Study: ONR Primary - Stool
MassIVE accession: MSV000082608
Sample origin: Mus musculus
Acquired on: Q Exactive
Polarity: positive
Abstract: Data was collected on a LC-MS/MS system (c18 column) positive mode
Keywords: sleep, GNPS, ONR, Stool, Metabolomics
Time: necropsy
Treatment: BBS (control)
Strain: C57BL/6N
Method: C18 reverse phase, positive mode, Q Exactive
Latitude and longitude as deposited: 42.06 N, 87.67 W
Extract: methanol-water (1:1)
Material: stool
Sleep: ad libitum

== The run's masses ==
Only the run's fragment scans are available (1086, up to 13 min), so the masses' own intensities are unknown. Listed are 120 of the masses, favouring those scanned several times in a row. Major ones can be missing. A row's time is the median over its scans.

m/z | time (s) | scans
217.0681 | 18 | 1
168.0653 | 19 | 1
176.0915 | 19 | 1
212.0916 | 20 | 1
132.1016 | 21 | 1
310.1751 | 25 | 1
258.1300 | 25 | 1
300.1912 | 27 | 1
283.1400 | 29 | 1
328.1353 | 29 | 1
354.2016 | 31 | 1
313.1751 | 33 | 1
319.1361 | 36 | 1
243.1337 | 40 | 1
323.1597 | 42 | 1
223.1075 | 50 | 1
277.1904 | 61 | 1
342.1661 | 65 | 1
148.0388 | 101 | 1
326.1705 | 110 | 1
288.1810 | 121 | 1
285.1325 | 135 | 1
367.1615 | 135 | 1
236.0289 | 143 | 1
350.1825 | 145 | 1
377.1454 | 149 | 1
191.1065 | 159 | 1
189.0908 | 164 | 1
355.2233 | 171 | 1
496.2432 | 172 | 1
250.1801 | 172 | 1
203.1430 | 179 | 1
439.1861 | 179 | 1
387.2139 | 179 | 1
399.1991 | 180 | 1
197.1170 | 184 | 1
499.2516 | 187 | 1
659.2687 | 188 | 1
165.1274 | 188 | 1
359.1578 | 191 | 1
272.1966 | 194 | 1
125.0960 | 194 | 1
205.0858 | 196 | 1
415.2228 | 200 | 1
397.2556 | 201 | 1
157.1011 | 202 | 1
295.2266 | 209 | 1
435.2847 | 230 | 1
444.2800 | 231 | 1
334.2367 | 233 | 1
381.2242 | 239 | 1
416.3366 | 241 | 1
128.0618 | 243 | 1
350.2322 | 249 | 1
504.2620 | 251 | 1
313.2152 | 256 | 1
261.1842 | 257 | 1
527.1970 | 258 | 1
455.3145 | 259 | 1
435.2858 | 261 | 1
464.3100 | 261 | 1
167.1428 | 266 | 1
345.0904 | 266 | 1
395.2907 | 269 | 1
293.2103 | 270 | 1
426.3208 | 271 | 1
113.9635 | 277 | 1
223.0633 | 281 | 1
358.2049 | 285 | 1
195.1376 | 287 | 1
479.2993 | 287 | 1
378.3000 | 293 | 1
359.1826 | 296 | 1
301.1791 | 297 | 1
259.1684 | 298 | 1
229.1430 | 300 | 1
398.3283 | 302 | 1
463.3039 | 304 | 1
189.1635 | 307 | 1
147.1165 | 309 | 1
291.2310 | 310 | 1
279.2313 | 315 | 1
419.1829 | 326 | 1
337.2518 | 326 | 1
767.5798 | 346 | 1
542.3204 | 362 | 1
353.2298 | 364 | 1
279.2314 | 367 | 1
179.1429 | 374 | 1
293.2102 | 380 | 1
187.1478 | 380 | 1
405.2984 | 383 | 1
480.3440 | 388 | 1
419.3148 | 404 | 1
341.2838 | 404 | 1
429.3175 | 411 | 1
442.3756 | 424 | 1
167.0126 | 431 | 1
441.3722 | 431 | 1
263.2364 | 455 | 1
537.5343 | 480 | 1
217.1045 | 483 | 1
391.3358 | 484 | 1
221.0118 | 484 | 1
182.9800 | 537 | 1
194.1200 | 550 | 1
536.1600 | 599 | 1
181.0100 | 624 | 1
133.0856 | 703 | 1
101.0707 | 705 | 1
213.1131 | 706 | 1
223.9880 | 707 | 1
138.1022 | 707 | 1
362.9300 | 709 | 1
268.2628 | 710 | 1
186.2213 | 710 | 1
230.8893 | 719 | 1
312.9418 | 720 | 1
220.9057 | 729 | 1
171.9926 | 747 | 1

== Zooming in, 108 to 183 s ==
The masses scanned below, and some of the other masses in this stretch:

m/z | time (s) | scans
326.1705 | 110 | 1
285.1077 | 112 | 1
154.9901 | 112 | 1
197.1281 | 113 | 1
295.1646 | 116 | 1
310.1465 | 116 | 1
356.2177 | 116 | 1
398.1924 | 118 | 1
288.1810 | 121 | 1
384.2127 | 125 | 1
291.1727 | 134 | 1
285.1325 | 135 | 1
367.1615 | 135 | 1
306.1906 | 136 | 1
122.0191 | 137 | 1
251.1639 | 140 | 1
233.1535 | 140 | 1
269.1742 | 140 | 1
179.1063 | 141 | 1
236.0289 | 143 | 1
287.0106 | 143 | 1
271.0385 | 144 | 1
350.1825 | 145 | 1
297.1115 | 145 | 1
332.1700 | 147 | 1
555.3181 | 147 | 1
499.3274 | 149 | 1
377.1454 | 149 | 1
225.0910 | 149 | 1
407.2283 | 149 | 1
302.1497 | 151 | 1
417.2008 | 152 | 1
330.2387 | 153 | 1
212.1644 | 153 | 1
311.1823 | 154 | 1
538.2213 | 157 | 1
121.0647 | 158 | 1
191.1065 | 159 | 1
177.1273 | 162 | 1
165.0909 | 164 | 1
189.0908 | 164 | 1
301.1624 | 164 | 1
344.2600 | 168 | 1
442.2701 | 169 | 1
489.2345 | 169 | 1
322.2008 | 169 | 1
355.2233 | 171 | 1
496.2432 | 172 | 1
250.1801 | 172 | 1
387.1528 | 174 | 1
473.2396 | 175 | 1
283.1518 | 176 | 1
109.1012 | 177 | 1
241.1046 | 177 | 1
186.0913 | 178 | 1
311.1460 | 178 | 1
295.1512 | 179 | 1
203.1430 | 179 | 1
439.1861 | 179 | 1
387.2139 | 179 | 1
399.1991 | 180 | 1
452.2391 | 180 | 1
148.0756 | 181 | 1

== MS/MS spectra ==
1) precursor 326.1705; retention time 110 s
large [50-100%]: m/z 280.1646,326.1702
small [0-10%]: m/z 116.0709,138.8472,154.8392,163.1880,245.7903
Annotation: Best ion formula, uncertain: C15H24N3O5+. (p = 0.72).
Assigned peaks:
- m/z 116.0709 C5H10NO2+
- m/z 280.1646 C14H22N3O3+ (loss of CH2O2)
- m/z 326.1702 C15H24N3O5+ (precursor)

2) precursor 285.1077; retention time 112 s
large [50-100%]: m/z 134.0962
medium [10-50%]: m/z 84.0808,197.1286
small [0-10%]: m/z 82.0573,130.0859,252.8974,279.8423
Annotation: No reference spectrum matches. Ranked ion formulas (unconfirmed): C12H17N2O6+, score 0.85. The first would be C12H16N2O6 as [M+H]+. If C12H17N2O6+: assigned product ions: 197.1286 C10H17N2O2+, 134.0962 C9H12N+, 130.0859 C6H12NO2+, 84.0808 C5H10N+.

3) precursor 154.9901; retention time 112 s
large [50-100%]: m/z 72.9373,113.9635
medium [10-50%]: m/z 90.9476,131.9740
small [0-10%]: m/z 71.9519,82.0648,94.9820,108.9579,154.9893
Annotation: Reads as inorganic or metal-containing ion. (p = 0.80)

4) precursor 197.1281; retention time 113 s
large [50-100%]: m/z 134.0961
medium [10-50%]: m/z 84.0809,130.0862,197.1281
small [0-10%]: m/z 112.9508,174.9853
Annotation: [M+H]+ of C10H16N2O2, probably alpha-Amino-1H-pyrrole-1-hexanoic acid, NC(CCCCn1cccc1)C(=O)O. (p = 0.72).
Ranked candidates for C10H16N2O2 [M+H]+:
- 72% alpha-Amino-1H-pyrrole-1-hexanoic acid, NC(CCCCn1cccc1)C(=O)O
- 28% none of these
Assigned peaks:
- m/z 84.0809 C5H10N+ (loss of C5H7NO2)
- m/z 130.0862 C6H12NO2+ from *CCCCC(N)C(=O)O
- m/z 134.0961 C9H12N+ (loss of CH5NO2)
- m/z 197.1281 C10H17N2O2+ (precursor)

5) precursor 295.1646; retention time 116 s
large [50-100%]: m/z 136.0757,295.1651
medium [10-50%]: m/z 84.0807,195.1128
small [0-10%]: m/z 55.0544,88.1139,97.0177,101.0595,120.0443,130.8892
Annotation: Likely formula C15H22N2O4 ([M+H]+, ion C15H23N2O4+). (p = 0.71).
Ranked candidates for C15H22N2O4 [M+H]+:
- 13% 2-(6-aminohexanoylamino)-3-(4-hydroxyphenyl)propanoic acid, NCCCCCC(=O)NC(Cc1ccc(O)cc1)C(=O)O
- 87% none of these
Assigned peaks:
- m/z 55.0544 C4H7+
- m/z 84.0807 C5H10N+
- m/z 101.0595 C5H9O2+ (loss of C10H14N2O2)
- m/z 120.0443 C7H6NO+ (loss of C8H17NO3)
- m/z 136.0757 C8H10NO+ (loss of C7H13NO3)
- m/z 195.1128 C10H15N2O2+ (loss of C5H8O2)
- m/z 295.1651 C15H23N2O4+ (precursor)

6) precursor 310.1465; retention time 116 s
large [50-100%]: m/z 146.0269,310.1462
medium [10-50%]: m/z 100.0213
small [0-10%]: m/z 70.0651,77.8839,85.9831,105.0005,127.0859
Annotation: Best ion formula, uncertain: C16H24NO3S+. A better scan would help confirm this. (p = 0.80).
Ranked candidates for C16H23NO3S [M+H]+:
- 25% CCC(C)(C)c1ccc(OCC2NC(C(=O)O)CS2)cc1
- 4% Cc1ccc(C(C)(C)C)c(OCC2NC(C(=O)O)CS2)c1
- 71% none of these
Assigned peaks:
- m/z 100.0213 C4H6NS+
- m/z 105.0005 C3H5O2S+
- m/z 146.0269 C5H8NO2S+ (loss of C11H16O)
- m/z 310.1462 C16H24NO3S+ (precursor)

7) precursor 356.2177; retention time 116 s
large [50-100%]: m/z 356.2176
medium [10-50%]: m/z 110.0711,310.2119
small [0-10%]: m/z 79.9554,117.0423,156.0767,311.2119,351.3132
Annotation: Best ion formula, uncertain: C17H30N3O5+. A better scan would help confirm this. (p = 0.82).
Assigned peaks:
- m/z 110.0711 C5H8N3+
- m/z 156.0767 C6H10N3O2+
- m/z 310.2119 C16H28N3O3+ (loss of CH2O2)
- m/z 356.2176 C17H30N3O5+ (precursor)

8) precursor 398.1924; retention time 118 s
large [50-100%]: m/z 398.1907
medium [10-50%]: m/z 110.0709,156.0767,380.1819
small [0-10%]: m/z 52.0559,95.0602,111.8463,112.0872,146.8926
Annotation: Likely formula C18H27N3O7 ([M+H]+, ion C18H28N3O7+). A better scan would help confirm this. (p = 0.81).
Assigned peaks:
- m/z 95.0602 C5H7N2+
- m/z 110.0709 C5H8N3+
- m/z 112.0872 C5H10N3+
- m/z 156.0767 C6H10N3O2+
- m/z 380.1819 C18H26N3O6+ (loss of H2O)
- m/z 398.1907 C18H28N3O7+ (precursor)

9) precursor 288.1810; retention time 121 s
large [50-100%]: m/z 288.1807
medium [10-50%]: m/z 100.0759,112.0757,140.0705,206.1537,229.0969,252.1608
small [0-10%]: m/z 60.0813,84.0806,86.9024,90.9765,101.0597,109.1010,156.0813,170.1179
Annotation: Best ion formula, uncertain: C14H26NO5+. A better scan would help confirm this. (p = 0.81).
Assigned peaks:
- m/z 60.0813 C3H10N+
- m/z 84.0806 C5H10N+
- m/z 100.0759 C5H10NO+ (loss of C9H16O4)
- m/z 101.0597 C5H9O2+ (loss of C9H17NO3)
- m/z 109.1010 C8H13+ (loss of C6H13NO5)
- m/z 112.0757 C6H10NO+ (loss of C8H16O4)
- m/z 140.0705 C7H10NO2+ (loss of C7H16O3)
- m/z 156.0813 C11H10N+
- m/z 170.1179 C9H16NO2+ (loss of C5H10O3)
- m/z 206.1537 C13H20NO+
- m/z 288.1807 C14H26NO5+ (precursor)

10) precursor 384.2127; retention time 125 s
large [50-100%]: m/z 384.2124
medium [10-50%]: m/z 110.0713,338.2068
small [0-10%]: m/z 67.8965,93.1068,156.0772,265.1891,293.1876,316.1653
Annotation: Likely formula C18H29N3O6 ([M+H]+, ion C18H30N3O6+). A better scan would help confirm this. (p = 0.74).
Assigned peaks:
- m/z 110.0713 C5H8N3+
- m/z 156.0772 C6H10N3O2+
- m/z 316.1653 C17H22N3O3+
- m/z 338.2068 C17H28N3O4+ (loss of CH2O2)
- m/z 384.2124 C18H30N3O6+ (precursor)

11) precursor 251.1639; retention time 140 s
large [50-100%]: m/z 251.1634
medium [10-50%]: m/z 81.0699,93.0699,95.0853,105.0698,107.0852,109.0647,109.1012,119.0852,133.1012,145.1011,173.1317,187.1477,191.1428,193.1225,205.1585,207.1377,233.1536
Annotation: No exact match. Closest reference: artemisinin, CC1CCC2C(C)C(=O)OC3OC4(C)CCC1C32OO4 ([M+H-H2O]+ 265.1434), shifted by -13.9793 (+H2 -O). (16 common, 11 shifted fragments) Ion formula C15H23O3+. The scaffold is a hypothesis.
Assigned peaks:
- m/z 81.0699 C6H9+ (loss of C9H14O3)
- m/z 93.0699 C7H9+ (loss of C8H14O3)
- m/z 95.0853 C7H11+ (loss of C8H12O3)
- m/z 105.0698 C8H9+ (loss of C7H14O3)
- m/z 107.0852 C8H11+ (loss of C7H12O3)
- m/z 109.0647 C7H9O+ (loss of C8H14O2)
- m/z 109.1012 C8H13+ (loss of C7H10O3)
- m/z 119.0852 C9H11+ (loss of C6H12O3)
- m/z 133.1012 C10H13+ (loss of C5H10O3)
- m/z 145.1011 C11H13+ (loss of C4H10O3)
- m/z 173.1317 C13H17+ (loss of C2H6O3)
- m/z 187.1477 C14H19+ (loss of CH2O2 + H2O)
- m/z 191.1428 C13H19O+ (loss of C2H4O2)
- m/z 193.1225 C12H17O2+ (loss of C3H6O)
- m/z 205.1585 C14H21O+ (loss of CH2O2)
- m/z 233.1536 C15H21O2+ (loss of H2O)
- m/z 251.1634 C15H23O3+ (precursor)

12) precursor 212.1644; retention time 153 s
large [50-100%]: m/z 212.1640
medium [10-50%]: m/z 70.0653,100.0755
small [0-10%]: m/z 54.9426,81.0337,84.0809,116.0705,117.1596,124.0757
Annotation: Best ion formula, uncertain: C12H22NO2+. (p = 0.53).
Assigned peaks:
- m/z 70.0653 C4H8N+ (loss of C8H14O2)
- m/z 81.0337 C5H5O+ (loss of C7H17NO)
- m/z 84.0809 C5H10N+ (loss of C7H12O2)
- m/z 100.0755 C5H10NO+ (loss of C7H12O)
- m/z 116.0705 C5H10NO2+ (loss of C7H12)
- m/z 124.0757 C7H10NO+ (loss of C5H12O)
- m/z 212.1640 C12H22NO2+ (precursor)

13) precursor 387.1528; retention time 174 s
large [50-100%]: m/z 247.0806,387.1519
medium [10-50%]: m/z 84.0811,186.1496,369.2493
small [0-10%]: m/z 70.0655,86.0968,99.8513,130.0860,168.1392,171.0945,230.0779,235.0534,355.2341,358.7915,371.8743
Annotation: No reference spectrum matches. Formula: undetermined. Fragments with one fitting formula: 130.0860 C6H12NO2+, 86.0968 C5H12N+, 84.0811 C5H10N+, 70.0655 C4H8N+. Commonly read as 84.0811 (lysine or pipecolate immonium), though other structures fit.

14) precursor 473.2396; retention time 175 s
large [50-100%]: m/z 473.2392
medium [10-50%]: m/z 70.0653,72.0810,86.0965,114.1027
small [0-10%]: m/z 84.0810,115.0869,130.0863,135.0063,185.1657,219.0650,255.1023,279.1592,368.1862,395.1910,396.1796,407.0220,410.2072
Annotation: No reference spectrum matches. Formula: undetermined. Fragments with one fitting formula: 130.0863 C6H12NO2+, 115.0869 C5H11N2O+, 114.1027 C5H12N3+, 86.0965 C5H12N+, 84.0810 C5H10N+, 72.0810 C4H10N+, 70.0653 C4H8N+. Commonly read as 86.0965 (leucine or isoleucine immonium), 84.0810 (lysine or pipecolate immonium), 70.0653 (proline immonium), though other structures fit.

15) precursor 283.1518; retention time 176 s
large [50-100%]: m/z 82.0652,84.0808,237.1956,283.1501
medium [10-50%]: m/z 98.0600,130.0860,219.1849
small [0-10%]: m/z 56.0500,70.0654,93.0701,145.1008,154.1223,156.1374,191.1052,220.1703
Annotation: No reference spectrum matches. Formula: undetermined. Fragments with one fitting formula: 154.1223 C9H16NO+, 130.0860 C6H12NO2+, 98.0600 C5H8NO+, 84.0808 C5H10N+, 82.0652 C5H8N+. Commonly read as 84.0808 (lysine or pipecolate immonium), though other structures fit.

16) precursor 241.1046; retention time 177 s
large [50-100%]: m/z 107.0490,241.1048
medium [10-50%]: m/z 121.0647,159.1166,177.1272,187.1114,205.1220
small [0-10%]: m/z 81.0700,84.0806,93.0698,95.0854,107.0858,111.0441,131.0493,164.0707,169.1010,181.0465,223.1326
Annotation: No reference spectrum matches. Formula: undetermined. Fragments with one fitting formula: 169.1010 C13H13+, 95.0854 C7H11+, 84.0806 C5H10N+, 81.0700 C6H9+.

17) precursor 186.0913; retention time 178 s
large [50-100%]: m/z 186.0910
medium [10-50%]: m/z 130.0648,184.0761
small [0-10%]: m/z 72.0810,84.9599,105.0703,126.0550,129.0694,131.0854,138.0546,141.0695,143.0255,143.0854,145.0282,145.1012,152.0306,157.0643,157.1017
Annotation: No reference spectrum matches. Formula: undetermined. Mass differences fit HNCO to 143.0854, CH3NO to 141.0695. Fragments with one fitting formula: 143.0854 C11H11+, 141.0695 C11H9+, 131.0854 C10H11+, 130.0648 C9H8N+, 129.0694 C10H9+, 105.0703 C8H9+. Commonly read as 130.0648 (indole methylene), though other structures fit.

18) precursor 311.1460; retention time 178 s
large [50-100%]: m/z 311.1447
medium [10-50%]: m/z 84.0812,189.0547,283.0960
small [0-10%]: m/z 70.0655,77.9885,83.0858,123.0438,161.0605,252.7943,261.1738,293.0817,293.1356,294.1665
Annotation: Reads as metal adduct ion. (p = 0.51)

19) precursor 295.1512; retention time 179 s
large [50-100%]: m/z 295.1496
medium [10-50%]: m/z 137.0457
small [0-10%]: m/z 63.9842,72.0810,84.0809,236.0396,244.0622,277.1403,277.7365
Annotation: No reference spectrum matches. Ranked ion formulas (unconfirmed): C12H19N6O3+, score 0.66. The first would be C12H18N6O3 as [M+H]+. If C12H19N6O3+: fragment formulas: 277.1403 C12H17N6O2+, 137.0457 C5H5N4O+, 84.0809 C5H10N+, 72.0810 C4H10N+. Mass differences fit H2O to 277.1403.

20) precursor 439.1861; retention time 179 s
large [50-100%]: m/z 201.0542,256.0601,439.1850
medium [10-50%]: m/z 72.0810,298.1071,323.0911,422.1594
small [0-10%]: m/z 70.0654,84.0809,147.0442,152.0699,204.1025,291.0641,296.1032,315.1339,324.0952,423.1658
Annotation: Likely formula C24H26N2O6 ([M+H]+, ion C24H27N2O6+). (p = 0.87).
Assigned peaks:
- m/z 72.0810 C4H10N+
- m/z 84.0809 C5H10N+
- m/z 201.0542 C12H9O3+
- m/z 256.0601 C14H10NO4+ (loss of C10H17NO2)
- m/z 291.0641 C18H11O4+ (loss of C6H16N2O2)
- m/z 298.1071 C17H16NO4+ (loss of C7H11NO2)
- m/z 315.1339 C17H19N2O4+ (loss of C7H8O2)
- m/z 323.0911 C19H15O5+ (loss of C5H12N2O)
- m/z 422.1594 C24H24NO6+ (loss of NH3)
- m/z 439.1850 C24H27N2O6+ (precursor)

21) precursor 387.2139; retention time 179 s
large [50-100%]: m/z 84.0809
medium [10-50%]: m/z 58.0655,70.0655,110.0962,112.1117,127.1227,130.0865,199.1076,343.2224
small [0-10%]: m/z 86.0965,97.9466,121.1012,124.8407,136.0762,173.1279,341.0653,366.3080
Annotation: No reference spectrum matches. Formula: undetermined. Fragments with one fitting formula: 130.0865 C6H12NO2+, 127.1227 C7H15N2+, 121.1012 C9H13+, 112.1117 C7H14N+, 110.0962 C7H12N+, 86.0965 C5H12N+, 84.0809 C5H10N+, 70.0655 C4H8N+, 58.0655 C3H8N+. Commonly read as 84.0809 (lysine or pipecolate immonium), though other structures fit.

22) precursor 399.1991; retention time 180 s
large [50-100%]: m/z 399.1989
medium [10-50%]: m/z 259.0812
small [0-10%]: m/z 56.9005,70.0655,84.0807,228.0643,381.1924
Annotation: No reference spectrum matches. Formula: undetermined. Fragments with one fitting formula: 84.0807 C5H10N+, 70.0655 C4H8N+. Commonly read as 84.0807 (lysine or pipecolate immonium), 70.0655 (proline immonium), though other structures fit.

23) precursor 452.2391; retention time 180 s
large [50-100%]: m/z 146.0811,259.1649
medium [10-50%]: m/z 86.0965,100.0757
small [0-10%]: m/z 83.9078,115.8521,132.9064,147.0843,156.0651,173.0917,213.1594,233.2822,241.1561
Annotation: Likely formula C22H33N3O7 ([M+H]+, ion C22H34N3O7+). (p = 0.90).
Assigned peaks:
- m/z 86.0965 C5H12N+
- m/z 100.0757 C5H10NO+
- m/z 146.0811 C6H12NO3+
- m/z 259.1649 C12H23N2O4+ (loss of C10H11NO3)

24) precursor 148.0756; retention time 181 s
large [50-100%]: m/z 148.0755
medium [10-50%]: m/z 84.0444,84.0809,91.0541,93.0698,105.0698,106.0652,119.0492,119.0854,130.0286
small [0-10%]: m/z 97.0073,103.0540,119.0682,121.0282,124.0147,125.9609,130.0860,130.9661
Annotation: The ion is C9H10NO+.

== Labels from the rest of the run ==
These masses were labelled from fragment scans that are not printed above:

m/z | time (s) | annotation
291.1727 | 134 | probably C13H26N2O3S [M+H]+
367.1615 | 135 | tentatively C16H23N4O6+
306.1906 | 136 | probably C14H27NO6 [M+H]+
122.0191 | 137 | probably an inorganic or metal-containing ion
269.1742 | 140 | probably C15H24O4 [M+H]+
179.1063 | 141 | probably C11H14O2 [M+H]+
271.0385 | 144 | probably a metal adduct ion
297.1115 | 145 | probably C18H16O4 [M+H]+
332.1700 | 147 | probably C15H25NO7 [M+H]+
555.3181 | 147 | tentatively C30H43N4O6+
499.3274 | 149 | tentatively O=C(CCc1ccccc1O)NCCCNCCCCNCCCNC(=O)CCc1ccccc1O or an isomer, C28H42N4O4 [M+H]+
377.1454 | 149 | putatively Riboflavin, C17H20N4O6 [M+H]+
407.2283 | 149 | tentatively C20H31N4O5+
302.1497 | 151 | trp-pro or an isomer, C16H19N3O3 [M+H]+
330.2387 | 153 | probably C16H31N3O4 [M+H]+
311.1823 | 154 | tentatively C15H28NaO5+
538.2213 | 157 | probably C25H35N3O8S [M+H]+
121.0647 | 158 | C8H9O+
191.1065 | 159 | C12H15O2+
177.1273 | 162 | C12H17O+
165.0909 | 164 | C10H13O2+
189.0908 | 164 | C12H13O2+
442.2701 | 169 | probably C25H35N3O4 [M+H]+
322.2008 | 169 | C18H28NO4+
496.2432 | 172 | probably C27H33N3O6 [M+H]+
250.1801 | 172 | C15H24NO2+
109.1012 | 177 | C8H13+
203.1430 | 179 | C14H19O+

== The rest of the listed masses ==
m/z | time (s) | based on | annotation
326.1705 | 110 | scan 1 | tentatively C15H24N3O5+
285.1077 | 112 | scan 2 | not assigned
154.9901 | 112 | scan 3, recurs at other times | probably an inorganic or metal-containing ion (perhaps background, or a peak's tail)
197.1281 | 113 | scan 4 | likely alpha-Amino-1H-pyrrole-1-hexanoic acid, C10H16N2O2 [M+H]+
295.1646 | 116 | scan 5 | probably C15H22N2O4 [M+H]+
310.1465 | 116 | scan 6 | tentatively C16H24NO3S+
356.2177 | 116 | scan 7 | tentatively C17H30N3O5+
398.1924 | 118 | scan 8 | probably C18H27N3O7 [M+H]+
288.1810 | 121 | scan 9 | tentatively C14H26NO5+
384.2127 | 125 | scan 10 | probably C18H29N3O6 [M+H]+
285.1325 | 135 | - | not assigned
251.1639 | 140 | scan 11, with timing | probably [M+H-H2O]+ of the molecule that gives 269.1742 (C15H24O4)
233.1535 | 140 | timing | probably [M+H-2H2O]+ of the molecule that gives 269.1742 (C15H24O4)
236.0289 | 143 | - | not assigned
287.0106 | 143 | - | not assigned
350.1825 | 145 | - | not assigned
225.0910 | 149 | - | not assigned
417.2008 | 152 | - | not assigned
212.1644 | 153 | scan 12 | tentatively C12H22NO2+
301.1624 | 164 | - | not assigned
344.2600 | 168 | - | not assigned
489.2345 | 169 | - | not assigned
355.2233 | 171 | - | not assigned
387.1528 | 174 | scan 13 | not assigned
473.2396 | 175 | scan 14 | not assigned
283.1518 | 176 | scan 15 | not assigned
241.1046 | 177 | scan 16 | not assigned
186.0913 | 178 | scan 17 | not assigned
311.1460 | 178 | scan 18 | probably a metal adduct ion
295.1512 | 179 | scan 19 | not assigned
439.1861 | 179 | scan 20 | probably C24H26N2O6 [M+H]+
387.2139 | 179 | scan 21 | not assigned
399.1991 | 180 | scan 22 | not assigned
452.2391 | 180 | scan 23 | probably C22H33N3O7 [M+H]+
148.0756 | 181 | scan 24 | probably C9H10NO+

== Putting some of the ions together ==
- At 140 s, 3 masses probably come from one molecule, C15H24O4: 269.1742 [M+H]+, 251.1639 [M+H-H2O]+ and 233.1535 [M+H-2H2O]+.